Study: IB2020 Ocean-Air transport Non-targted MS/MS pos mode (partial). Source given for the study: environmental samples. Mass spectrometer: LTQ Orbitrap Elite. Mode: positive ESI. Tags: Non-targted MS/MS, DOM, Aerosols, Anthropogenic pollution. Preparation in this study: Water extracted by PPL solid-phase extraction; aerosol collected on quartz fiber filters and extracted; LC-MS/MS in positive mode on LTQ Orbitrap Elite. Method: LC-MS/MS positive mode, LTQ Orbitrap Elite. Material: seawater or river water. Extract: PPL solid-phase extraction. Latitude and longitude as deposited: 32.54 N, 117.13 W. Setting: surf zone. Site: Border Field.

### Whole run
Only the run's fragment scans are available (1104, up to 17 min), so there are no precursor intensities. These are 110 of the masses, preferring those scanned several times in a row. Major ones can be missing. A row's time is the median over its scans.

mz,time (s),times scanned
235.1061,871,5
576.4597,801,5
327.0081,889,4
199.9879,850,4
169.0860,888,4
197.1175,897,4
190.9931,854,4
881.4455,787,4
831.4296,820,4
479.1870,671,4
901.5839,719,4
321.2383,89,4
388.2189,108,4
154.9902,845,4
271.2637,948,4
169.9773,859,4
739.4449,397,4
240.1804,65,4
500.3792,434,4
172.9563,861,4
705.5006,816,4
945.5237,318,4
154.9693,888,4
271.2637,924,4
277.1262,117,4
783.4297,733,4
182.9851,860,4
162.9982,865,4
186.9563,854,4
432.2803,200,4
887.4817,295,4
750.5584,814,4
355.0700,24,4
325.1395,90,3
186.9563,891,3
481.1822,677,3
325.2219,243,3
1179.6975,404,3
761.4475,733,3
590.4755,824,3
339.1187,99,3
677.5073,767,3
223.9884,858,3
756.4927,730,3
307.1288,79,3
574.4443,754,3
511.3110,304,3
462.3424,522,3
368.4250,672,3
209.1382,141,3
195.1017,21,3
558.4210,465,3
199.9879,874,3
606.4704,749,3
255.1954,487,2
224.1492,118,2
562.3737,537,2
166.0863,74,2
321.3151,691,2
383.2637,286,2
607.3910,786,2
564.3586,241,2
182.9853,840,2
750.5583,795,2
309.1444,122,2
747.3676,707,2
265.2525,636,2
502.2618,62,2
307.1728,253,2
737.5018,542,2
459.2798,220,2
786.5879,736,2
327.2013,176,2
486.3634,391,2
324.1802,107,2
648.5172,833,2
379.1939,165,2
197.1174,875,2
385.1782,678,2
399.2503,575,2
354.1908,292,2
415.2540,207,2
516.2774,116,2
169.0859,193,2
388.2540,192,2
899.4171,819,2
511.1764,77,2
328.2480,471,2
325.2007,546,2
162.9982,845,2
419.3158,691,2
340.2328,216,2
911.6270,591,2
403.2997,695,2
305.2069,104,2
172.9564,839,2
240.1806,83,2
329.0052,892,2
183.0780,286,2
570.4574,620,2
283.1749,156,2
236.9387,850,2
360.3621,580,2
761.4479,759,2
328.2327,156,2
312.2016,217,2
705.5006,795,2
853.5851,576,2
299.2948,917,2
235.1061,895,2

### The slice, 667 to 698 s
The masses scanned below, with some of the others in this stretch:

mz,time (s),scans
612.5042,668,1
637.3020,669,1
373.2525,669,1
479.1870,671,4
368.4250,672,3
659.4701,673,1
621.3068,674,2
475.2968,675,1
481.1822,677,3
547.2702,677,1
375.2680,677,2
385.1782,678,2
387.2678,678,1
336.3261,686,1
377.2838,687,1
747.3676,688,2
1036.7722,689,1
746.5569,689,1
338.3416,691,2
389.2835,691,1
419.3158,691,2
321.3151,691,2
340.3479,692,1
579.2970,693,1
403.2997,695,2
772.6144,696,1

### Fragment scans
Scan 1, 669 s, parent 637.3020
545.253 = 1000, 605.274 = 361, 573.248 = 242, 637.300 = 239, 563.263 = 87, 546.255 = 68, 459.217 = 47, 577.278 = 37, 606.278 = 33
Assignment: Likely formula C37H40N4O6 ([M+H]+, ion C37H41N4O6+). Estimated probability 0.99. Likely class: Tetrapyrroles and derivatives.
Ranked candidates for C37H40N4O6 [M+H]+: C=Cc1c(C)c2cc3[nH]c(cc4nc(c(CC(=O)OC)c5nc(cc1[nH]2)C(C)=C5C(=O)OC)C(CCC(=O)OC)C4C)c(C)c3C=C, p=0.33 | C=Cc1cc2cc3[nH]c(cc4nc(cc5nc(cc1[nH]2)C(C)=C5CCC(=O)OC)C(CCC(=O)OC)=C4C)c(C)c3CCC(=O)OC, p=0.03 | none of these, p=0.64
Peaks: 637.300: C37H41N4O6+ precursor | 605.274: C36H37N4O5+ loss of CH4O | 573.248: C35H33N4O4+ | 563.263: C34H35N4O4+ loss of C3H6O2 | 545.253: C34H33N4O3+ loss of C3H8O3 | 459.217: C30H27N4O+

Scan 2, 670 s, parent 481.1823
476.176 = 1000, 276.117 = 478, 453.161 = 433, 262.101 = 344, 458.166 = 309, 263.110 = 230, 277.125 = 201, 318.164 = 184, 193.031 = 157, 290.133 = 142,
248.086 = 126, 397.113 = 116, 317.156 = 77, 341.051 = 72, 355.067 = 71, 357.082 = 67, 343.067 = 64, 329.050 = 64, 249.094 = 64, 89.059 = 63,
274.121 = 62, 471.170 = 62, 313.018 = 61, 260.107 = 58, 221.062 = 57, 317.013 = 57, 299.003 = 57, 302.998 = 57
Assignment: Likely metal adduct ion. Estimated probability 0.51.

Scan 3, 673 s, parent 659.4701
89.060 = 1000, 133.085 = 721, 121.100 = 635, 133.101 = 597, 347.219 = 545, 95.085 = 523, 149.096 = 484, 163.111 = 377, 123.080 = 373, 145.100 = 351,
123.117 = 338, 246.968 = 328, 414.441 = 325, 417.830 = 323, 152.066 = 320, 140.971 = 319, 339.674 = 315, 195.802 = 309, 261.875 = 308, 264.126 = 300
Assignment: Best ion formula, uncertain: C34H68NaO10+. Another ion of the same compound would help confirm this. Estimated probability 0.73.
Peaks: 163.111: C11H15O+ | 149.096: C10H13O+ | 145.100: C11H13+ | 133.101: C10H13+ | 123.117: C9H15+ | 123.080: C8H11O+ | 121.100: C9H13+ | 95.085: C7H11+

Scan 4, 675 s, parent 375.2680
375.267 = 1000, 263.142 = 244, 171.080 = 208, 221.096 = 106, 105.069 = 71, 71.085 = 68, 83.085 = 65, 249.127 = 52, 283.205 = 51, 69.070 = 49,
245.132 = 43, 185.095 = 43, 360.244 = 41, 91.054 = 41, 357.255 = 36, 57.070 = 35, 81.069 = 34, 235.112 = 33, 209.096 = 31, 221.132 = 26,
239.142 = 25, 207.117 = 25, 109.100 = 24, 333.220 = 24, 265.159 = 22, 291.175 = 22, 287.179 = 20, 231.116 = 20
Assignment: Best ion formula, uncertain: C27H35O+. Estimated probability 0.76.
Peaks: 375.267: C27H35O+ precursor | 360.244: C26H32O+• | 333.220: C24H29O+ loss of C3H6 | 287.179: C22H23+ loss of C5H12O | 283.205: C20H27O+ loss of C7H8 | 263.142: C19H19O+ | 249.127: C18H17O+ | 245.132: C19H17+ | 239.142: C17H19O+ | 231.116: C18H15+ | 221.132: C17H17+ | 221.096: C16H13O+ | 209.096: C15H13O+ | 207.117: C16H15+ | 185.095: C13H13O+ | 171.080: C12H11O+ | 109.100: C8H13+ | 105.069: C8H9+ | 91.054: C7H7+ | 83.085: C6H11+ | 81.069: C6H9+ | 71.085: C5H11+ | 69.070: C5H9+ | 57.070: C4H9+

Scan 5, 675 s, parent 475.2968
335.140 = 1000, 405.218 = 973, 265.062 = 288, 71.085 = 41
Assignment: Best ion formula, uncertain: C28H44O4P+. Estimated probability 0.85. Likely class: Organic phosphoric acids and derivatives.
Peaks: 405.218: C23H34O4P+ loss of C5H10 | 335.140: C18H24O4P+ | 265.062: C13H14O4P+ | 71.085: C5H11+

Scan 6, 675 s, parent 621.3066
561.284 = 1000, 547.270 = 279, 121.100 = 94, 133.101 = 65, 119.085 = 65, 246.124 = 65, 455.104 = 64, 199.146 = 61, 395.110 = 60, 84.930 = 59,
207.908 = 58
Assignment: Best ion formula, uncertain: C37H41N4O5+. Estimated probability 0.51. Likely class: Tetrapyrroles and derivatives.
Peaks: 561.284: C35H37N4O3+ loss of C2H4O2 | 547.270: C36H37NO4+• | 133.101: C10H13+ | 121.100: C9H13+ | 119.085: C9H11+

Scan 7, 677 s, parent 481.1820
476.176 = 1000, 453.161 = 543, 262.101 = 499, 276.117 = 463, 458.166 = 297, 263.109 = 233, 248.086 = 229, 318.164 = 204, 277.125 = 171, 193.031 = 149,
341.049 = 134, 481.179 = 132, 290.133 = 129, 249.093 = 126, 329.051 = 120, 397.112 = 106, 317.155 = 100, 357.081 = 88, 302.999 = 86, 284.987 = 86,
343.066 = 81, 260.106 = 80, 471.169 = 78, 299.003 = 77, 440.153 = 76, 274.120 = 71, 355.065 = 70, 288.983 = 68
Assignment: Likely metal adduct ion. Estimated probability 0.51.

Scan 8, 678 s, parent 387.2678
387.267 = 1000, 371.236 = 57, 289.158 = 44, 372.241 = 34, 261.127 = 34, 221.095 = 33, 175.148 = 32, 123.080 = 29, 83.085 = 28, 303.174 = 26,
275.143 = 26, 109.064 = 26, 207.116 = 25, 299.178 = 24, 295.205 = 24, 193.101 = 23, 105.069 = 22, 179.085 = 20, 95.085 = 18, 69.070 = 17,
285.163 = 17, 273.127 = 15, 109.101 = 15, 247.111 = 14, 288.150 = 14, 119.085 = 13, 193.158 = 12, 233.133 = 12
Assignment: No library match. No formula scored well. Low-mass fragments fit 123.080 C8H11O+, 119.085 C9H11+, 109.101 C8H13+, 109.064 C7H9O+, 105.069 C8H9+, 95.085 C7H11+, 83.085 C6H11+, 69.070 C5H9+.

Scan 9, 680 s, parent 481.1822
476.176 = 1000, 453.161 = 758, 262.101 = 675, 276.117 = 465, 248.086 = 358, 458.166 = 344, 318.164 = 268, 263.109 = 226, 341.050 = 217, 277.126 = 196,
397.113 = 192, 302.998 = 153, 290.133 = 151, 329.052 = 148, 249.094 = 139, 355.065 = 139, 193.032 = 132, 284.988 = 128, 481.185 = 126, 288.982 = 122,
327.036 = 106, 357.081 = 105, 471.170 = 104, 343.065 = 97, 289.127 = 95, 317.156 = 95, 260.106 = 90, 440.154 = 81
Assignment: Likely metal adduct ion. Estimated probability 0.51.

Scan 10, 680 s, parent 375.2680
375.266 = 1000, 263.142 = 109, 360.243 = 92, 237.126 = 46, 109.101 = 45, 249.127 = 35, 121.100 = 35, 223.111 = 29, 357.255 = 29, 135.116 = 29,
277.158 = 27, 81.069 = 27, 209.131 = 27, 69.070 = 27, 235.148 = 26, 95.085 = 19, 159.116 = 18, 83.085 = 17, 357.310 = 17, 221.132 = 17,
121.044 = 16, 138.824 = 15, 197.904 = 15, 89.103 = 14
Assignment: Best ion formula, uncertain: C27H35O+. Estimated probability 0.76.
Peaks: 375.266: C27H35O+ precursor | 360.243: C26H32O+• | 277.158: C20H21O+ loss of C7H14 | 263.142: C19H19O+ | 249.127: C18H17O+ | 237.126: C17H17O+ | 235.148: C18H19+ | 223.111: C16H15O+ | 221.132: C17H17+ | 209.131: C16H17+ | 159.116: C12H15+ | 135.116: C10H15+ | 121.100: C9H13+ | 109.101: C8H13+ | 95.085: C7H11+ | 83.085: C6H11+ | 81.069: C6H9+ | 69.070: C5H9+

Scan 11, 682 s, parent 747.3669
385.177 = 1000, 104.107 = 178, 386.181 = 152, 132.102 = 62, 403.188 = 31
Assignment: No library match. Candidate ion formulas, none certain: C36H56N2NaO13+ 0.33. Low-mass fragments fit 132.102 C6H14NO2+, 104.107 C5H14NO+.

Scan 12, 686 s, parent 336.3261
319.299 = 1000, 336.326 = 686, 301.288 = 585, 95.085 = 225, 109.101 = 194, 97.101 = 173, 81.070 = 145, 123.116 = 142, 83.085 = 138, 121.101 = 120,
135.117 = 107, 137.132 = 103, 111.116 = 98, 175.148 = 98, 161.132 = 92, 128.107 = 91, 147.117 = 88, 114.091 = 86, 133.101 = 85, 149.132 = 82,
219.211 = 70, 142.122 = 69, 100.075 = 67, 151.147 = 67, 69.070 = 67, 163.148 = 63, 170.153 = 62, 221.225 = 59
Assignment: The ion is C22H42NO+. Estimated probability 0.98.
Peaks: 336.326: C22H42NO+ precursor | 319.299: C22H39O+ loss of NH3 | 301.288: C22H37+ loss of H2O + NH3 | 221.225: C16H29+ | 219.211: C16H27+ | 175.148: C13H19+ | 170.153: C10H20NO+ | 163.148: C12H19+ | 161.132: C12H17+ | 151.147: C11H19+ | 149.132: C11H17+ | 147.117: C11H15+ | 142.122: C8H16NO+ | 137.132: C10H17+ | 135.117: C10H15+ | 133.101: C10H13+ | 128.107: C7H14NO+ | 123.116: C9H15+ | 121.101: C9H13+ | 114.091: C6H12NO+ | 111.116: C8H15+ | 109.101: C8H13+ | 100.075: C5H10NO+ | 97.101: C7H13+ | 95.085: C7H11+ | 83.085: C6H11+ | 81.070: C6H9+ | 69.070: C5H9+

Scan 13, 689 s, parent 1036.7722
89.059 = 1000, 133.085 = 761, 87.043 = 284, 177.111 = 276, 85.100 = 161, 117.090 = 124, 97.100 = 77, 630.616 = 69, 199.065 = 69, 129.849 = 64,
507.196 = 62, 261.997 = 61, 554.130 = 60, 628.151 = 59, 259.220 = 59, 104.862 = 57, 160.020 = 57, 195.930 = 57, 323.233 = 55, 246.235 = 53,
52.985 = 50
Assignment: Likely formula C52H106O18 ([M+NH4]+, ion C52H110NO18+). Estimated probability 0.80.
Ranked candidates for C52H106O18 [M+NH4]+: CCCCCCCCCCCCCCCCCCOCCOCCOCCOCCOCCOCCOCCOCCOCCOCCOCCOCCOCCOCCOCCOCCOCCO, p=0.48 | none of these, p=0.52
Peaks: 177.111: C8H17O4+ | 133.085: C6H13O3+ | 117.090: C6H13O2+ | 97.100: C7H13+ | 89.059: C4H9O2+ | 87.043: C4H7O2+ | 85.100: C6H13+

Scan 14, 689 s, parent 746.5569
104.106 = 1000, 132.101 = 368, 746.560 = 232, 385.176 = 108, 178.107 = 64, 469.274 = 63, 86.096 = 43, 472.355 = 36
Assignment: Likely formula C44H75NO8 ([M+H]+, ion C44H76NO8+). Estimated probability 1.00. Likely class: Glycerolipids.
Peaks: 746.560: C44H76NO8+ precursor | 178.107: C7H16NO4+ | 132.101: C6H14NO2+ | 104.106: C5H14NO+ | 86.096: C5H12N+

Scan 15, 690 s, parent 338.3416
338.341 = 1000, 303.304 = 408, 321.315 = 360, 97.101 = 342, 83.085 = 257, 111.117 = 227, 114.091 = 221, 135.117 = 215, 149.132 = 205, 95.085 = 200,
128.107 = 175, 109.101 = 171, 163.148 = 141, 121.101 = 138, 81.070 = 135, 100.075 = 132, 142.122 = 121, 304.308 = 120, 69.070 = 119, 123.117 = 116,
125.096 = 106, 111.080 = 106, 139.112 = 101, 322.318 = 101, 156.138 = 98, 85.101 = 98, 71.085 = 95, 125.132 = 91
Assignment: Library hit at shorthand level: FA 22:1 amide | C22H43NO | [M+H]+. Belongs to fatty acid amide.
Peaks: 338.341: C22H44NO+ precursor | 321.315: C22H41O+ loss of NH3 | 303.304: C22H39+ loss of H2O + NH3 | 163.148: C12H19+ | 156.138: C9H18NO+ | 149.132: C11H17+ | 142.122: C8H16NO+ | 139.112: C9H15O+ | 135.117: C10H15+ | 128.107: C7H14NO+ | 125.132: C9H17+ | 125.096: C8H13O+ | 123.117: C9H15+ | 121.101: C9H13+ | 114.091: C6H12NO+ | 111.117: C8H15+ | 111.080: C7H11O+ | 109.101: C8H13+ | 100.075: C5H10NO+ | 97.101: C7H13+ | 95.085: C7H11+ | 85.101: C6H13+ | 83.085: C6H11+ | 81.070: C6H9+

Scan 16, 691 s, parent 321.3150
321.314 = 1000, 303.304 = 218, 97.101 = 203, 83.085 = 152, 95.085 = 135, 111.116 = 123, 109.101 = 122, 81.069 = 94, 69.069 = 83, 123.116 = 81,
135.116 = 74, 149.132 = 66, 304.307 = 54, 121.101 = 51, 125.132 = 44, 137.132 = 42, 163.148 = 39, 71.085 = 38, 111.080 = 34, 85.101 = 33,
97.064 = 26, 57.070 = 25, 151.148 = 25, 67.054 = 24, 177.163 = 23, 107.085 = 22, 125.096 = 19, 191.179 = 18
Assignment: Appears at about the same time as scan 15, and the two masses fit one molecule, C22H43NO, as [M+H]+ there and [M+H-NH3]+ here. So this ion is probably C22H41O+.
Peaks: 321.314: C22H41O+ precursor | 303.304: C22H39+ loss of H2O | 191.179: C14H23+ | 177.163: C13H21+ | 163.148: C12H19+ | 151.148: C11H19+ | 149.132: C11H17+ | 137.132: C10H17+ | 135.116: C10H15+ | 125.132: C9H17+ | 125.096: C8H13O+ | 123.116: C9H15+ | 121.101: C9H13+ | 111.116: C8H15+ | 111.080: C7H11O+ | 109.101: C8H13+ | 107.085: C8H11+ | 97.101: C7H13+ | 97.064: C6H9O+ | 95.085: C7H11+ | 85.101: C6H13+ | 83.085: C6H11+ | 81.069: C6H9+ | 71.085: C5H11+ | 69.069: C5H9+ | 67.054: C5H7+ | 57.070: C4H9+

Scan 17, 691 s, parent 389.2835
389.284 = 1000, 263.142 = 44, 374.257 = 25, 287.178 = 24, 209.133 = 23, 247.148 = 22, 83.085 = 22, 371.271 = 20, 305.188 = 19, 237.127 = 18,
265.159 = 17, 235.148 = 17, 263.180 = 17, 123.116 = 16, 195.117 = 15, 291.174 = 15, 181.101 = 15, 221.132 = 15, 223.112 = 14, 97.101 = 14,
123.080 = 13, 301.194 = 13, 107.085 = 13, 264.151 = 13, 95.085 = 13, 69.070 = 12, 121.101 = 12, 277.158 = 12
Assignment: Best ion formula, uncertain: C28H37O+. A better scan would help confirm this. Estimated probability 0.81.
Peaks: 389.284: C28H37O+ precursor | 305.188: C22H25O+ loss of C6H12 | 301.194: C23H25+ loss of C5H12O | 291.174: C21H23O+ loss of C7H14 | 287.178: C22H23+ | 277.158: C20H21O+ | 264.151: C19H20O+• | 263.142: C19H19O+ | 247.148: C19H19+ | 237.127: C17H17O+ | 235.148: C18H19+ | 221.132: C17H17+ | 195.117: C15H15+ | 181.101: C14H13+ | 123.116: C9H15+ | 123.080: C8H11O+ | 121.101: C9H13+ | 107.085: C8H11+ | 97.101: C7H13+ | 95.085: C7H11+ | 83.085: C6H11+ | 69.070: C5H9+

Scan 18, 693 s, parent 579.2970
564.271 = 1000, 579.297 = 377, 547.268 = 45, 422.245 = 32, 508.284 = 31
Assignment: Likely formula C35H38N4O4 ([M+H]+, ion C35H39N4O4+). Estimated probability 0.72.
Ranked candidates for C35H38N4O4 [M+H]+: CCC1=C(C)C2=NC1=CC1=C(C)C3=C(O)CC(=C4NC(=C(C)C5=NC(=C2)C(C(C)=O)=C5C)C(C)C4CCC(=O)OC)C3=N1, p=0.14 | CCC(O)=C1C2=NC(=C1C)C=C1NC(=C3CC(=O)C4=C(C)C(=CC5=NC(=C2)C(C)=C5CC)N=C34)C(CCC(=O)OC)C1C, p=0.09 | none of these, p=0.77
Peaks: 579.297: C35H39N4O4+ precursor | 564.271: C34H36N4O4+• | 547.268: C34H35N4O3+ loss of CH4O

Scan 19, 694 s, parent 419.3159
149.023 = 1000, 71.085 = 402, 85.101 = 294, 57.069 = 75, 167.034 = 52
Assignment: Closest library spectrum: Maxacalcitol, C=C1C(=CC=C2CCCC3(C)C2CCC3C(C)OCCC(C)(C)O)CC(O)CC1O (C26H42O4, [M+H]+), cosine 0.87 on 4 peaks; too weak to name it. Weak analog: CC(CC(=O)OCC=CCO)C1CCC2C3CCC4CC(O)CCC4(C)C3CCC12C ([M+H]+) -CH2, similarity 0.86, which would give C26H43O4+. Candidate ion formulas, none certain: C26H43O4+ 0.89. Assuming C26H43O4+: fragments: 167.034 C8H7O4+, 149.023 C8H5O3+, 85.101 C6H13+, 71.085 C5H11+, 57.069 C4H9+.

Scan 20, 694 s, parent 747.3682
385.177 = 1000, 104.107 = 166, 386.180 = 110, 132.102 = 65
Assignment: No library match. No formula scored well. Low-mass fragments fit 132.102 C6H14NO2+, 104.107 C5H14NO+.

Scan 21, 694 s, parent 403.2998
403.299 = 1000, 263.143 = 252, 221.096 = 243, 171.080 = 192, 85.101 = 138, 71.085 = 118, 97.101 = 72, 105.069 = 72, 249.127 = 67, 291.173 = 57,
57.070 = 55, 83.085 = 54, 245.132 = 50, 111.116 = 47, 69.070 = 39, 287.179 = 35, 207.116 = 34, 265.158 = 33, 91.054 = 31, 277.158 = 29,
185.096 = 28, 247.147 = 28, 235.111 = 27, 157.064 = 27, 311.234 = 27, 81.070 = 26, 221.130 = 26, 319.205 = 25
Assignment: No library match. Candidate ion formulas, none certain: C29H39O+ 0.87. Assuming C29H39O+: fragment formulas: 319.205 C23H27O+, 291.173 C21H23O+, 287.179 C22H23+, 277.158 C20H21O+, 265.158 C19H21O+, 263.143 C19H19O+, 249.127 C18H17O+, 247.147 C19H19+, 245.132 C19H17+, 235.111 C17H15O+, 221.096 C16H13O+, 207.116 C16H15+, 185.096 C13H13O+, 171.080 C12H11O+, 157.064 C11H9O+, 111.116 C8H15+, 105.069 C8H9+, 97.101 C7H13+, 91.054 C7H7+, 85.101 C6H13+, 83.085 C6H11+, 81.070 C6H9+, 71.085 C5H11+, 69.070 C5H9+, 57.070 C4H9+.

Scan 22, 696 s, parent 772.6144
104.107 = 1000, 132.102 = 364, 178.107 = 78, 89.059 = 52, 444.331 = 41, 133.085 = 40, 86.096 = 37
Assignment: The ion is C40H86NO12+. A better scan would help confirm this. Estimated probability 0.93.
Peaks: 178.107: C7H16NO4+ | 89.059: C4H9O2+

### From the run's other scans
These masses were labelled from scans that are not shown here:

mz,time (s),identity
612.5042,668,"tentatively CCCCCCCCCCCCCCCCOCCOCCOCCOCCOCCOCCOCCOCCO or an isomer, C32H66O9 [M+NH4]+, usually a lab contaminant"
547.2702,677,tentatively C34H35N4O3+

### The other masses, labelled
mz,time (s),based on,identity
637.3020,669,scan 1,probably C37H40N4O6 [M+H]+
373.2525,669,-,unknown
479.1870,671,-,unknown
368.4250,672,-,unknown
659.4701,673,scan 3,tentatively C34H68NaO10+
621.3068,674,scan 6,tentatively C37H41N4O5+
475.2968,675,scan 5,tentatively C28H44O4P+
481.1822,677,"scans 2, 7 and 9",probably a metal adduct ion
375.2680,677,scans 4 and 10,tentatively C27H35O+
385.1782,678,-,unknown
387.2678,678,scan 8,unknown
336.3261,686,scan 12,C22H42NO+
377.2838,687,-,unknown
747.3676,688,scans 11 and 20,unknown
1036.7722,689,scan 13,probably C52H106O18 [M+NH4]+
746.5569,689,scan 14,probably C44H75NO8 [M+H]+
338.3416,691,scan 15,"putatively FA 22:1 amide, C22H43NO [M+H]+, usually a lab contaminant"
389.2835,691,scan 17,tentatively C28H37O+
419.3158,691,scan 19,unknown
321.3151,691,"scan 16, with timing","probably [M+H-NH3]+ of the molecule that gives 338.3416 (putatively FA 22:1 amide), usually a lab contaminant"
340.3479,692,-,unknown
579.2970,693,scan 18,probably C35H38N4O4 [M+H]+
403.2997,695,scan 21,unknown
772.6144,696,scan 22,probably C40H86NO12+

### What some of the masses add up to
- At 691 s, 2 masses probably come from one molecule, putatively FA 22:1 amide (C22H43NO), usually a lab contaminant: 338.3416 [M+H]+ and 321.3151 [M+H-NH3]+.